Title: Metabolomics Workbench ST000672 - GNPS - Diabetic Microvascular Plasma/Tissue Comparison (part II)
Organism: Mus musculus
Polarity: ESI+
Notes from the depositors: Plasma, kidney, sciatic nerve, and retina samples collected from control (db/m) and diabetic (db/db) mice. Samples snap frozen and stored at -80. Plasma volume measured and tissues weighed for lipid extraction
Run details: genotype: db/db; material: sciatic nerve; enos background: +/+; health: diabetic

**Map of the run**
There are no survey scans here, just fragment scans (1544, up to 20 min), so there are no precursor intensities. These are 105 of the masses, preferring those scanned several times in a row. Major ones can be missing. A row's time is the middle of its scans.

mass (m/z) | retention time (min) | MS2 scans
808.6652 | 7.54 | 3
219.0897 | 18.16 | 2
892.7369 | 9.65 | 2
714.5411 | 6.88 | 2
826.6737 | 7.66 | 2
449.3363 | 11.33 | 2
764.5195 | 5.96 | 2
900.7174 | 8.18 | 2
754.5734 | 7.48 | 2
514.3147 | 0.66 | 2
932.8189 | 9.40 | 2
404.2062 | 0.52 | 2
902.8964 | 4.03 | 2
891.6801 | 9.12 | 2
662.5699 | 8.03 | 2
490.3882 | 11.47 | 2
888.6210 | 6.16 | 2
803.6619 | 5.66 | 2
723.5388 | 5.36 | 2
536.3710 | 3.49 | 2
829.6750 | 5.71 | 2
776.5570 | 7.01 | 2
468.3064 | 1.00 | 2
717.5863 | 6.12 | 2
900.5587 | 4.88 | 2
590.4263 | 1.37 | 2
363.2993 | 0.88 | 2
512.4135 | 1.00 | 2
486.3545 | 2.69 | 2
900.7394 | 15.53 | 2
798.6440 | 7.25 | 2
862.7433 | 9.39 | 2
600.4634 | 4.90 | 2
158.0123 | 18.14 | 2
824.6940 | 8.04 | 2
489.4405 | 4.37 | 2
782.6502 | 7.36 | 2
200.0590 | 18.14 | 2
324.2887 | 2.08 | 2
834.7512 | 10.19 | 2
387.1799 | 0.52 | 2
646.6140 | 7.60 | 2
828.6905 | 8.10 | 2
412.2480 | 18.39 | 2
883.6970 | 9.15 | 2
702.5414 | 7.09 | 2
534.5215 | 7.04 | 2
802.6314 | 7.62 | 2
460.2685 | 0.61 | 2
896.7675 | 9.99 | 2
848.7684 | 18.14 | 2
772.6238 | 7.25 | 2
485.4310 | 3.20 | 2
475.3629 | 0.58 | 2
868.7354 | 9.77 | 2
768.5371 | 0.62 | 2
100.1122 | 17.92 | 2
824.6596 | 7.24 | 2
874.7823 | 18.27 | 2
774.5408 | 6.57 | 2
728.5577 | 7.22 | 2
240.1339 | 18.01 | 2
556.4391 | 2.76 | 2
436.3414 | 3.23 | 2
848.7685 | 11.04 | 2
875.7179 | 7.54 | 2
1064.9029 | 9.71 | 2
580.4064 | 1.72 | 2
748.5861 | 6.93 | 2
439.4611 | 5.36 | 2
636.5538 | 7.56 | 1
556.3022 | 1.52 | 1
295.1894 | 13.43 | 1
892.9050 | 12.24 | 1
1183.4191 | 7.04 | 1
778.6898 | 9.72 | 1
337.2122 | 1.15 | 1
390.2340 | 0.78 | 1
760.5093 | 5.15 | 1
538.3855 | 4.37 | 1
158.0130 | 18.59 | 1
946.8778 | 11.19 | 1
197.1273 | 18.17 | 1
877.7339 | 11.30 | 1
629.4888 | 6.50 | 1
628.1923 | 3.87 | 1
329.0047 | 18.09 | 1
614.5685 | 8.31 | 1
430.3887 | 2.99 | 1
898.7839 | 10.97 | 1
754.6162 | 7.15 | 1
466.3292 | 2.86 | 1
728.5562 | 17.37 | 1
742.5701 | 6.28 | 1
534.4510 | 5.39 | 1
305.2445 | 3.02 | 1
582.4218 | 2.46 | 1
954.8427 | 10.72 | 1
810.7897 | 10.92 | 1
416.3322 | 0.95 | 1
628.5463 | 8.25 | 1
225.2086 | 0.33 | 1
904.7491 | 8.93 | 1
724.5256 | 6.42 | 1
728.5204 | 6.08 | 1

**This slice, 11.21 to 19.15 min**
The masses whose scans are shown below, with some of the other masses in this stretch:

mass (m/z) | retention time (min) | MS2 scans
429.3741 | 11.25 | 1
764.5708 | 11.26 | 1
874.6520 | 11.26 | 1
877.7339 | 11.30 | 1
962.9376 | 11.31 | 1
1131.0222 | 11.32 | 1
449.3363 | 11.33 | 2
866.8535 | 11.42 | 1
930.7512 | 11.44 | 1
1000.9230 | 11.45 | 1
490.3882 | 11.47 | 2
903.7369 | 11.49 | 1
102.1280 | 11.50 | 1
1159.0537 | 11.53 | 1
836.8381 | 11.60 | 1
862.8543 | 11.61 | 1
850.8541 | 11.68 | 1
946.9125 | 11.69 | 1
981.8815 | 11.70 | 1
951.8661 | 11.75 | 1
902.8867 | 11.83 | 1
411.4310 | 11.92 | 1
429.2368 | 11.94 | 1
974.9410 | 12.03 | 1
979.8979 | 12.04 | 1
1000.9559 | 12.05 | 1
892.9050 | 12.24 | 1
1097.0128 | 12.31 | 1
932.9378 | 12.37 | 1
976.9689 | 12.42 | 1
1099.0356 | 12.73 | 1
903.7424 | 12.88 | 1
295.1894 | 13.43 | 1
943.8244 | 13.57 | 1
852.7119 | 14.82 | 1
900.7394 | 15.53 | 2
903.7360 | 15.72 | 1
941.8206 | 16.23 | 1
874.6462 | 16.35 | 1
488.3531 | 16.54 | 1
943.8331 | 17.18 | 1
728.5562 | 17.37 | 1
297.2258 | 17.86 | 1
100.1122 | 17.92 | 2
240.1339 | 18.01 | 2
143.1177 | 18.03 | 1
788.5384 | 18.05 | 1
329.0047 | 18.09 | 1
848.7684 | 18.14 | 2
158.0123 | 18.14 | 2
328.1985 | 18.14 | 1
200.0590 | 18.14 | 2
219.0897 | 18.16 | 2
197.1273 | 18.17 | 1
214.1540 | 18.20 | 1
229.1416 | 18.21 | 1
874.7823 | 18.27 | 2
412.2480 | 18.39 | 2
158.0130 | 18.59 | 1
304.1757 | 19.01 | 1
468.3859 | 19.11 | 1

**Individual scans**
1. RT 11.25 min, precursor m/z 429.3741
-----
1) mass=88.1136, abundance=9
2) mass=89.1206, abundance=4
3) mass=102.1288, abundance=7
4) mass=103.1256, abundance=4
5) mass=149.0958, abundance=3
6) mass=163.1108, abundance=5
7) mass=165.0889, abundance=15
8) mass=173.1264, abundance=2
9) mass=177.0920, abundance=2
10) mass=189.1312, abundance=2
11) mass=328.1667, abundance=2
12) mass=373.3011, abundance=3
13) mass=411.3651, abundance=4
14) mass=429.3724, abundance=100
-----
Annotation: Ion formula probably C29H49O2+. The call may need more than this one scan.

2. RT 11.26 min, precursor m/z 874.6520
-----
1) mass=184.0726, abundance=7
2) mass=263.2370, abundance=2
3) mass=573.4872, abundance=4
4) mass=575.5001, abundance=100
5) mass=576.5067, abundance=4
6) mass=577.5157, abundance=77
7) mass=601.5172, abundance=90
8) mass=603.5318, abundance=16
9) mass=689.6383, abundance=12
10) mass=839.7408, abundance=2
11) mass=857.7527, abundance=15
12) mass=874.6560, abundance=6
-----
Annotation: Ion formula probably C48H93NO10P+.
Assigned peaks:
m/z 184.0726 C5H15NO4P+
m/z 575.5001 C37H67O4+
m/z 577.5157 C37H69O4+
m/z 601.5172 C39H69O4+
m/z 603.5318 C39H71O4+
m/z 874.6560 C48H93NO10P+ (precursor)

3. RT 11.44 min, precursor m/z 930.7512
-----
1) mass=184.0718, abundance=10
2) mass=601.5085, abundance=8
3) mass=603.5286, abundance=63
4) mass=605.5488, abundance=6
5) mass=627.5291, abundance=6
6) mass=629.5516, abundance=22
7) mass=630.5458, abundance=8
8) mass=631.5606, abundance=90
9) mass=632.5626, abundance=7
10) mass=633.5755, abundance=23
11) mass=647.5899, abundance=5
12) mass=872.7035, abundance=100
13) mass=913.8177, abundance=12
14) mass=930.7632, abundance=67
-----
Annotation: Ion formula probably C60H100NO6+. The call may need more than this one scan.

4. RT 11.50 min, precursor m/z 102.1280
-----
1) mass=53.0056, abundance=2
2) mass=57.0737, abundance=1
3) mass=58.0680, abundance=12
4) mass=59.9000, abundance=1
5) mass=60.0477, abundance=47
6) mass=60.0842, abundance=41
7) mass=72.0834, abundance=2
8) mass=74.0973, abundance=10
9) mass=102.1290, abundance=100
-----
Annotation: Ion formula probably C6H16N+. Some main peaks are unassigned, so the spectrum may be mixed.

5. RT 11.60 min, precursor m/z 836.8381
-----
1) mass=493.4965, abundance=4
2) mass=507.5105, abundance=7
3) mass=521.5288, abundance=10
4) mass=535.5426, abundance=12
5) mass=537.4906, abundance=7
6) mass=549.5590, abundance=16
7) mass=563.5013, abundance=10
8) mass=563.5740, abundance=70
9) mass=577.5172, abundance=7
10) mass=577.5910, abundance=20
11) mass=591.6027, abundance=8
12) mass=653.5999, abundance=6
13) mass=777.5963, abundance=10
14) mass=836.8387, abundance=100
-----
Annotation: Ion formula probably C54H110NO4+.
Assigned peaks:
m/z 493.4965 C33H65O2+
m/z 507.5105 C34H67O2+
m/z 521.5288 C35H69O2+
m/z 535.5426 C36H71O2+
m/z 549.5590 C37H73O2+
m/z 563.5740 C38H75O2+
m/z 577.5910 C39H77O2+
m/z 836.8387 C54H110NO4+ (precursor)

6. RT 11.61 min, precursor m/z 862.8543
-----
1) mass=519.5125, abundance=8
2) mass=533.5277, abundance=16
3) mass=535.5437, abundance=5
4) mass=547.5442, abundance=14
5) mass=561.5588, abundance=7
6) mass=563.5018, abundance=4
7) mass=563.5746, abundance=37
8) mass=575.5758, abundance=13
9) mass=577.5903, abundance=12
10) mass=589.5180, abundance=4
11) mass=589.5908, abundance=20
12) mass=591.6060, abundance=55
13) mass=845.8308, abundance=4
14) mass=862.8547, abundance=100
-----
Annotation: No formula scored well. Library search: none. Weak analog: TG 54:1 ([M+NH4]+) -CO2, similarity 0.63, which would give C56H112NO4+.

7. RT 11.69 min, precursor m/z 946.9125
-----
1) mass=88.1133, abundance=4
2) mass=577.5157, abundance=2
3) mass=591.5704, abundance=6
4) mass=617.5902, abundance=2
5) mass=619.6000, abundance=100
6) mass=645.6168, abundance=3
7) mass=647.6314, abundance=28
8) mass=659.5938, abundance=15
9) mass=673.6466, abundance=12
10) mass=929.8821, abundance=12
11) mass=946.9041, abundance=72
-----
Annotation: [M+NH4]+ of C61H116O5. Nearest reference: TG O-58:2; the fit is partial. (ether triacylglycerol).
Assigned peaks:
m/z 591.5704 C39H75O3+
m/z 619.6000 C41H79O3+
m/z 647.6314 C43H83O3+

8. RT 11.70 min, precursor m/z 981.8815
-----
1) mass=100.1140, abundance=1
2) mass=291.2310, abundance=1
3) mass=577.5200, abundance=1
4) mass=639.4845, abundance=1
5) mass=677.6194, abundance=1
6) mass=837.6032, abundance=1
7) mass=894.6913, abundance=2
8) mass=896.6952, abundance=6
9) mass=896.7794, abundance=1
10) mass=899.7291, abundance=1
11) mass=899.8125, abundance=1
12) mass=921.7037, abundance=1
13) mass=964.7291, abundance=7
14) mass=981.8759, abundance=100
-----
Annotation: Composition C62H118NaO6+; not identified further. This ion alone may not settle the call.

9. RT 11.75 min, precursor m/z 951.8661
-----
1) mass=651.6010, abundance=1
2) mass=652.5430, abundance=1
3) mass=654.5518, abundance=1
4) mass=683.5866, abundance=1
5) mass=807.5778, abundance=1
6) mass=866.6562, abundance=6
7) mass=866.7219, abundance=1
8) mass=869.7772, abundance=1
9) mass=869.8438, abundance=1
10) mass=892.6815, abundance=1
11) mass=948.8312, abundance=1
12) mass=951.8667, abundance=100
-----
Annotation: Elutes with scan 7, and the two masses fit one molecule, C61H116O5, as [M+NH4]+ there and [M+Na]+ here. So this ion is probably C61H116NaO5+.

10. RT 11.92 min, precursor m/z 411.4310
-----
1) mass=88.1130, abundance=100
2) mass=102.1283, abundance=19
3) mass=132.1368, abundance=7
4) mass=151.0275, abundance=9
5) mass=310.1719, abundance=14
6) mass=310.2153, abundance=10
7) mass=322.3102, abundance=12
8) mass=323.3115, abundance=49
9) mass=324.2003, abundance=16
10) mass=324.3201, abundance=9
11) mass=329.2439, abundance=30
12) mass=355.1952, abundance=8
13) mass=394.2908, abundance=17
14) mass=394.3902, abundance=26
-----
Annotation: Low-mass fragments fit 102.1283 C6H16N+, 88.1130 C5H14N+. No formula scored well. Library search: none.

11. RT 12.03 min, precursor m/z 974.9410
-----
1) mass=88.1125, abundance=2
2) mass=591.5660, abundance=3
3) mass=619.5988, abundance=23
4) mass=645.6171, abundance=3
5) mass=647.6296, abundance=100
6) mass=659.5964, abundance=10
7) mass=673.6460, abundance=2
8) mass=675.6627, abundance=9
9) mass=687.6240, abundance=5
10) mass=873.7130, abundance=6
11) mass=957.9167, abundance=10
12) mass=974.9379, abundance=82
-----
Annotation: Tentative: TG O-60:2 (C63H120O5, [M+NH4]+). Compound class: ether triacylglycerol.
Assigned peaks:
m/z 619.5988 C41H79O3+
m/z 647.6296 C43H83O3+
m/z 673.6460 C45H85O3+
m/z 675.6627 C45H87O3+
m/z 957.9167 C63H121O5+
m/z 974.9379 C63H124NO5+ (precursor)

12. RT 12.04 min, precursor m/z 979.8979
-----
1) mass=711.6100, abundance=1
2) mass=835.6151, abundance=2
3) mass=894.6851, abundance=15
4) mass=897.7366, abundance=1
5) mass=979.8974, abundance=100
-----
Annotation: Elutes with scan 11, and the two masses fit one molecule, C63H120O5, as [M+NH4]+ there and [M+Na]+ here. So this ion is probably C63H120NaO5+.

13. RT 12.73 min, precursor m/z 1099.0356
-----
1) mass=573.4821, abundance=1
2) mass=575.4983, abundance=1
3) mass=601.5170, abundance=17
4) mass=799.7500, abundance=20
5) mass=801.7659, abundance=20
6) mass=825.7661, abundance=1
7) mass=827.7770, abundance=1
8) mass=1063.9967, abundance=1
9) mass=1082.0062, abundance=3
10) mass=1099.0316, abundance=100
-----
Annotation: Ion formula probably C71H136NO6+.
Assigned peaks:
m/z 799.7500 C53H99O4+
m/z 801.7659 C53H101O4+
m/z 825.7661 C55H101O4+
m/z 1082.0062 C71H133O6+
m/z 1099.0316 C71H136NO6+ (precursor)

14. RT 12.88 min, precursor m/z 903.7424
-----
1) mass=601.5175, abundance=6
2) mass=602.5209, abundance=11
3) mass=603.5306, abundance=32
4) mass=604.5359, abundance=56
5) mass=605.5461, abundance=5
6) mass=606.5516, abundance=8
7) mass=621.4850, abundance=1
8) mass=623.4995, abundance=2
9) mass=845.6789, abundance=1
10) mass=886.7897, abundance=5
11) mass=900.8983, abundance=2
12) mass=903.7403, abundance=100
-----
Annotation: Ion formula probably C57H100NaO6+.

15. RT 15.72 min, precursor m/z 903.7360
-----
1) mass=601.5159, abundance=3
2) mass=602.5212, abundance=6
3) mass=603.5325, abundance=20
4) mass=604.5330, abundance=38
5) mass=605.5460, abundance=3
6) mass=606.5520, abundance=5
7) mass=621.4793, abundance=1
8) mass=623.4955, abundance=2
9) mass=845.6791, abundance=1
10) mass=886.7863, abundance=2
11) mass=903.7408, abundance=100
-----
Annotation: Ion formula probably C57H100NaO6+. This ion alone may not settle the call.

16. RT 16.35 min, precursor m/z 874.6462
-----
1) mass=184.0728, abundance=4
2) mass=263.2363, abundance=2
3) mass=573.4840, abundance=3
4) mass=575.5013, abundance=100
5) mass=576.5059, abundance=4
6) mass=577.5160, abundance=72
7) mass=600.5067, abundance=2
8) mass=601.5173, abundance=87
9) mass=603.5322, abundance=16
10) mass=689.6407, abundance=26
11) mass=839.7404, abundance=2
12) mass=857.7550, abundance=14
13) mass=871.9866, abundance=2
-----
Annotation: Ion formula probably C48H93NO10P+.
Assigned peaks:
m/z 184.0728 C5H15NO4P+
m/z 575.5013 C37H67O4+
m/z 577.5160 C37H69O4+
m/z 601.5173 C39H69O4+
m/z 603.5322 C39H71O4+
m/z 689.6407 C45H85O4+

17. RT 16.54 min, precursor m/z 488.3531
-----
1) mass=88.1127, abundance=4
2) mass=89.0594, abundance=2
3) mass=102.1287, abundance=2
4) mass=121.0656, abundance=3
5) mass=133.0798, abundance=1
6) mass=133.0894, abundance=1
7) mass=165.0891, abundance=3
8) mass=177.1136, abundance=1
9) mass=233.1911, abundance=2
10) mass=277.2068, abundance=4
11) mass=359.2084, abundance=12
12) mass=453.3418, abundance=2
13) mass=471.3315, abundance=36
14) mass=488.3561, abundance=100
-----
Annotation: Tentatively CC(C)(C)CC(C)(C)c1ccc(OCCOCCOCCOCCOCCOCCO)cc1 or a related isomer (C26H46O7, [M+NH4]+). Class: Benzene and substituted derivatives.
Assigned peaks:
m/z 121.0656 C8H9O+
m/z 233.1911 C16H25O+
m/z 359.2084 C18H31O7+
m/z 471.3315 C26H47O7+
m/z 488.3561 C26H50NO7+ (precursor)
Structure candidates for C26H46O7 [M+NH4]+, most likely first:
CC(C)(C)CC(C)(C)c1ccc(OCCOCCOCCOCCOCCOCCO)cc1: 0.44
not listed: 0.56

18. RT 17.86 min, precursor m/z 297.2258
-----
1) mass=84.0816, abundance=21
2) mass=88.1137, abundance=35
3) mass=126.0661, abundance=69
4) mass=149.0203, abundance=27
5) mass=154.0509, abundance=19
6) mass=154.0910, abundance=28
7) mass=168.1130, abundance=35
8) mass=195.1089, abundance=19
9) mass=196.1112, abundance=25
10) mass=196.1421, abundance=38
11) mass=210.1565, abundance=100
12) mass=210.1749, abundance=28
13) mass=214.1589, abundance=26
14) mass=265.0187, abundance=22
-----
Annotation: Low-mass fragments fit 84.0816 C5H10N+. Commonly read as 84.0816 (lysine or pipecolate immonium), though other structures fit. No formula scored well. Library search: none.

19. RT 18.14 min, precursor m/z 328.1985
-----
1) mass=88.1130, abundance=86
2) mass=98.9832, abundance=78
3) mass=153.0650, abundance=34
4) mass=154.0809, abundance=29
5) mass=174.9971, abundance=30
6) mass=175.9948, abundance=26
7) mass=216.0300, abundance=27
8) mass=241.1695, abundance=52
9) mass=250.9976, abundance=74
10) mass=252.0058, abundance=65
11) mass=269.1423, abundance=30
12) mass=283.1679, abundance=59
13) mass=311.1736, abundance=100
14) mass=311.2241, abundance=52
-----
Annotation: Neutral losses: NH3 to 311.1736. Low-mass fragments fit 88.1130 C5H14N+. No formula scored well. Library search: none.

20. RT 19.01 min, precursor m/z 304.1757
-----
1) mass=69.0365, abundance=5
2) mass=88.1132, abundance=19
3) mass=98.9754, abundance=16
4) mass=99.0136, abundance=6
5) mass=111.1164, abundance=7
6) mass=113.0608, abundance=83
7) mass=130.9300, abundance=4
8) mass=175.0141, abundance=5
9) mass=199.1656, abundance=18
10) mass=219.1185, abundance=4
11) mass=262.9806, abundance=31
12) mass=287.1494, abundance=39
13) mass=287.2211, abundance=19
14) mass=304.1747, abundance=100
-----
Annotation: Ion formula probably C15H22N5O2+. The call may need more than this one scan.

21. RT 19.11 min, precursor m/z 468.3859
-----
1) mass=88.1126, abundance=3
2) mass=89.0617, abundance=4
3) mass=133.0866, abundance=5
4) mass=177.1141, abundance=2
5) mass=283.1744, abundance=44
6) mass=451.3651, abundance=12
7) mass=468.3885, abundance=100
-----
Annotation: Tentatively Hexaethylene glycol monododecyl ether, CCCCCCCCCCCCOCCOCCOCCOCCOCCOCCO or a related isomer (C24H50O7, [M+NH4]+). Class: Organooxygen compounds.
Assigned peaks:
m/z 283.1744 C12H27O7+
m/z 451.3651 C24H51O7+
m/z 468.3885 C24H54NO7+ (precursor)
Structure candidates for C24H50O7 [M+NH4]+, most likely first:
Hexaethylene glycol monododecyl ether, CCCCCCCCCCCCOCCOCCOCCOCCOCCOCCO: 0.27
CCCCCCCCCCC(C)OCCOCCOCCOCCOCCOCCO (in silico): 0.04
CCCCCCCC(CCCC)OCCOCCOCCOCCOCCOCCO: 0.03
not listed: 0.66

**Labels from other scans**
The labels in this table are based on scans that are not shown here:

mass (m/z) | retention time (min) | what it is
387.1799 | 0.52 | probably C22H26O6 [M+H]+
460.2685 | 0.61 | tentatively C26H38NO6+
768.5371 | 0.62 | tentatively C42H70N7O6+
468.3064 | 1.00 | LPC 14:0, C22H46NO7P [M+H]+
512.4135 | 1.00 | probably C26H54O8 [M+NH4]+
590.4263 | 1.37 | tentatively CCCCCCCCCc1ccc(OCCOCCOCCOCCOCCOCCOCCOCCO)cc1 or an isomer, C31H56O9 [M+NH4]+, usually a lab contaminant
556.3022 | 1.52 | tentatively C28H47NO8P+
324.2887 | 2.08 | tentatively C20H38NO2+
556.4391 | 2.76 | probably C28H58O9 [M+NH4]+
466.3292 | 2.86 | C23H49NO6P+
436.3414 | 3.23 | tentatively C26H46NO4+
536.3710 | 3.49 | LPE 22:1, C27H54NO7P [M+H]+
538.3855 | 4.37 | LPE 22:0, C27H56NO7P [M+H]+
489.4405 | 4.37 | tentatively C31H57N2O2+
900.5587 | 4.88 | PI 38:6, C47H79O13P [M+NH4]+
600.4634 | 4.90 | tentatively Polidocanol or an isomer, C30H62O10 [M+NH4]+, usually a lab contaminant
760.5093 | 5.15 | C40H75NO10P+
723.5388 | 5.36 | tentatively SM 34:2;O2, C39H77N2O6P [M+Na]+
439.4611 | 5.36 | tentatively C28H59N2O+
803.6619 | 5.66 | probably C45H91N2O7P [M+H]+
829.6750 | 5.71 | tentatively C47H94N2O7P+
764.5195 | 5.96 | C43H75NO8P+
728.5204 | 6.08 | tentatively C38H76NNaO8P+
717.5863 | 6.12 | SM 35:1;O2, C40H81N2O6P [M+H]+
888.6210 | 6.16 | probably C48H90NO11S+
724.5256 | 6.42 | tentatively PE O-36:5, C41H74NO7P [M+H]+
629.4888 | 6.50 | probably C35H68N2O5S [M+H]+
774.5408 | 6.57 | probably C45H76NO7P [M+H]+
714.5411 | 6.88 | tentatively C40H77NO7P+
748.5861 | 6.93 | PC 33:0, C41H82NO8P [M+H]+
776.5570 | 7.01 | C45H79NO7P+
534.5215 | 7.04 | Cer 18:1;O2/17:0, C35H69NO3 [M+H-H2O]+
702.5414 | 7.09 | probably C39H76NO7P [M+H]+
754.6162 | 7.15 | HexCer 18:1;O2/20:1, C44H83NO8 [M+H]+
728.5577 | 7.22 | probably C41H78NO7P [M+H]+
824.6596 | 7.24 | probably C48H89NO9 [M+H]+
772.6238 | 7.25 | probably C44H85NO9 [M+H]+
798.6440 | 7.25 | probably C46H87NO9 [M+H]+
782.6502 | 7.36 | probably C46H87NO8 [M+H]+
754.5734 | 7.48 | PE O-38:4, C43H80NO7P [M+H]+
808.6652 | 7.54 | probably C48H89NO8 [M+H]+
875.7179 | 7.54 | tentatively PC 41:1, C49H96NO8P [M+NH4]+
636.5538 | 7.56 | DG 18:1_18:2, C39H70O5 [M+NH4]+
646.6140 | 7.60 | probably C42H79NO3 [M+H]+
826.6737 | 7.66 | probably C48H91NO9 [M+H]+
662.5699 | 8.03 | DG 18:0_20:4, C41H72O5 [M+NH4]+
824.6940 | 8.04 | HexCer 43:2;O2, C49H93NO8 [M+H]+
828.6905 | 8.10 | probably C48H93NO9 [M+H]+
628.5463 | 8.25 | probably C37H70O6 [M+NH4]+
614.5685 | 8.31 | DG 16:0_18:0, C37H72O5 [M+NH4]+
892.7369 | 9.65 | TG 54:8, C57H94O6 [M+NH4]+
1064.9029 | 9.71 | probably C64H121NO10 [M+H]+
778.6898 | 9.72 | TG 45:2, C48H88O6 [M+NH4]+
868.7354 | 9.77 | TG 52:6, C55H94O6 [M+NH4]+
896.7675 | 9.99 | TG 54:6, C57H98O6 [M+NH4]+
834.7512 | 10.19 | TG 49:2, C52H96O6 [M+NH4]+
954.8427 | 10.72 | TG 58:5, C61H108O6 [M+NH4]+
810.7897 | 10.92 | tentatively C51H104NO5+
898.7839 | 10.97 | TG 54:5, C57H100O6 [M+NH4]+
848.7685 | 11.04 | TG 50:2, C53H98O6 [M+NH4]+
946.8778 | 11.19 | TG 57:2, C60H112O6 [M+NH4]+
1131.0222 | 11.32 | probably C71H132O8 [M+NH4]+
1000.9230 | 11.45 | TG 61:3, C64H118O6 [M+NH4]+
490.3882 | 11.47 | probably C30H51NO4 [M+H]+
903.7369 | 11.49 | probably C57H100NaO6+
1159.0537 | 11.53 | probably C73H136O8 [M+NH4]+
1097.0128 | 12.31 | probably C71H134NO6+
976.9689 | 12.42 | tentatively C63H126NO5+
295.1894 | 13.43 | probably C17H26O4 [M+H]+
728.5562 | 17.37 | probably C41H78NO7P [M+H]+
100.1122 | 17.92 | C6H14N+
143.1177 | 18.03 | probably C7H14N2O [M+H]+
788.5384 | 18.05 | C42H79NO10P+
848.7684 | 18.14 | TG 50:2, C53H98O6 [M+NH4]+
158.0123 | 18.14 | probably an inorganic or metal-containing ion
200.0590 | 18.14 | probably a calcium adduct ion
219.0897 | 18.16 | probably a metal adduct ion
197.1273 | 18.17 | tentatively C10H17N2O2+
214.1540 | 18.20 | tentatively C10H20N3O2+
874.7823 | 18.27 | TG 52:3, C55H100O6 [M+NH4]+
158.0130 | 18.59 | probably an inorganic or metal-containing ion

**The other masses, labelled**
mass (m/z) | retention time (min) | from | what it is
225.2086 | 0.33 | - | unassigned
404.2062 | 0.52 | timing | probably [M+NH4]+ of the molecule that gives 387.1799 (C22H26O6)
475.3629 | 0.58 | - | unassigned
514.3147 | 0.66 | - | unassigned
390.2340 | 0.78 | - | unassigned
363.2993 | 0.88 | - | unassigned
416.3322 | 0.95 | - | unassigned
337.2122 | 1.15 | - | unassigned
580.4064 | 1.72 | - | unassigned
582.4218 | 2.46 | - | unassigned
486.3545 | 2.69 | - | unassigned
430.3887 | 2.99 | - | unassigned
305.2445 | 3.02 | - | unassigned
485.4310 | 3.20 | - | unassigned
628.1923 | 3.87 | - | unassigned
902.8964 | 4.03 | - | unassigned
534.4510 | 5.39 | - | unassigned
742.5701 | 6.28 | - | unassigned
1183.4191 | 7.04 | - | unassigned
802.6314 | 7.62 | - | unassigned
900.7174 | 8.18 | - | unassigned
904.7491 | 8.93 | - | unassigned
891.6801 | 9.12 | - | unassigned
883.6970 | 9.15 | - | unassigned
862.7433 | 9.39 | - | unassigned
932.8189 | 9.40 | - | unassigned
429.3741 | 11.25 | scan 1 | tentatively C29H49O2+
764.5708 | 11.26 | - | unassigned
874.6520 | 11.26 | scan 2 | tentatively C48H93NO10P+
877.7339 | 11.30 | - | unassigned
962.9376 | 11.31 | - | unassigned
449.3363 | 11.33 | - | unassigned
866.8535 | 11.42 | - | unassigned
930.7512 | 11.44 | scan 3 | tentatively C60H100NO6+
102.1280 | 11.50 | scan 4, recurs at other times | tentatively C6H16N+ (the spectrum may be mixed) (perhaps background, or a peak's tail)
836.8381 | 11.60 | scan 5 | tentatively C54H110NO4+
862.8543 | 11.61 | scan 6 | unassigned
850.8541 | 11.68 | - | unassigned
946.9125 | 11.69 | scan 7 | tentatively TG O-58:2 or an isomer, C61H116O5 [M+NH4]+
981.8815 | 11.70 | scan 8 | probably C62H118NaO6+
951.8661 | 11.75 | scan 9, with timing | probably [M+Na]+ of the molecule that gives 946.9125 (tentatively TG O-58:2 or an isomer)
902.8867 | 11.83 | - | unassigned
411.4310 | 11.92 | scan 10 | unassigned
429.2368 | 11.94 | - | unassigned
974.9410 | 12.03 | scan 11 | tentatively TG O-60:2 or an isomer, C63H120O5 [M+NH4]+
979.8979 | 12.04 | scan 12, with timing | probably [M+Na]+ of the molecule that gives 974.9410 (tentatively TG O-60:2 or an isomer)
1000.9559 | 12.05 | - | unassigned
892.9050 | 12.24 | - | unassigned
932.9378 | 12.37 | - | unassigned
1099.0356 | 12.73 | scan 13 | tentatively C71H136NO6+
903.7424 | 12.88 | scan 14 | tentatively C57H100NaO6+
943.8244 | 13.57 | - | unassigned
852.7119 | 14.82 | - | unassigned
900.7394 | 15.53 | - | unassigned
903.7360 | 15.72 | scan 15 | tentatively C57H100NaO6+
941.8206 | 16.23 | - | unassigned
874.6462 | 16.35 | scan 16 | tentatively C48H93NO10P+
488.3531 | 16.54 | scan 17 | tentatively CC(C)(C)CC(C)(C)c1ccc(OCCOCCOCCOCCOCCOCCO)cc1 or an isomer, C26H46O7 [M+NH4]+, usually a lab contaminant
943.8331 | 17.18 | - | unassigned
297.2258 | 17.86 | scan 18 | unassigned
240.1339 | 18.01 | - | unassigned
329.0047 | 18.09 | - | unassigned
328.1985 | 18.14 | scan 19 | unassigned
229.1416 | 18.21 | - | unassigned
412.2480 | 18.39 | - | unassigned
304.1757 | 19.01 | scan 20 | tentatively C15H22N5O2+
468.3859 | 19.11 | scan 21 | tentatively Hexaethylene glycol monododecyl ether or an isomer, C24H50O7 [M+NH4]+, usually a lab contaminant

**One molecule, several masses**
- At 0.52 min, 2 masses probably come from one molecule, C22H26O6: 387.1799 [M+H]+ and 404.2062 [M+NH4]+.
- At 11.69 min, 2 masses probably come from one molecule, tentatively TG O-58:2 or an isomer (C61H116O5): 946.9125 [M+NH4]+ and 951.8661 [M+Na]+.
- At 12.03 min, 2 masses probably come from one molecule, tentatively TG O-60:2 or an isomer (C63H120O5): 974.9410 [M+NH4]+ and 979.8979 [M+Na]+.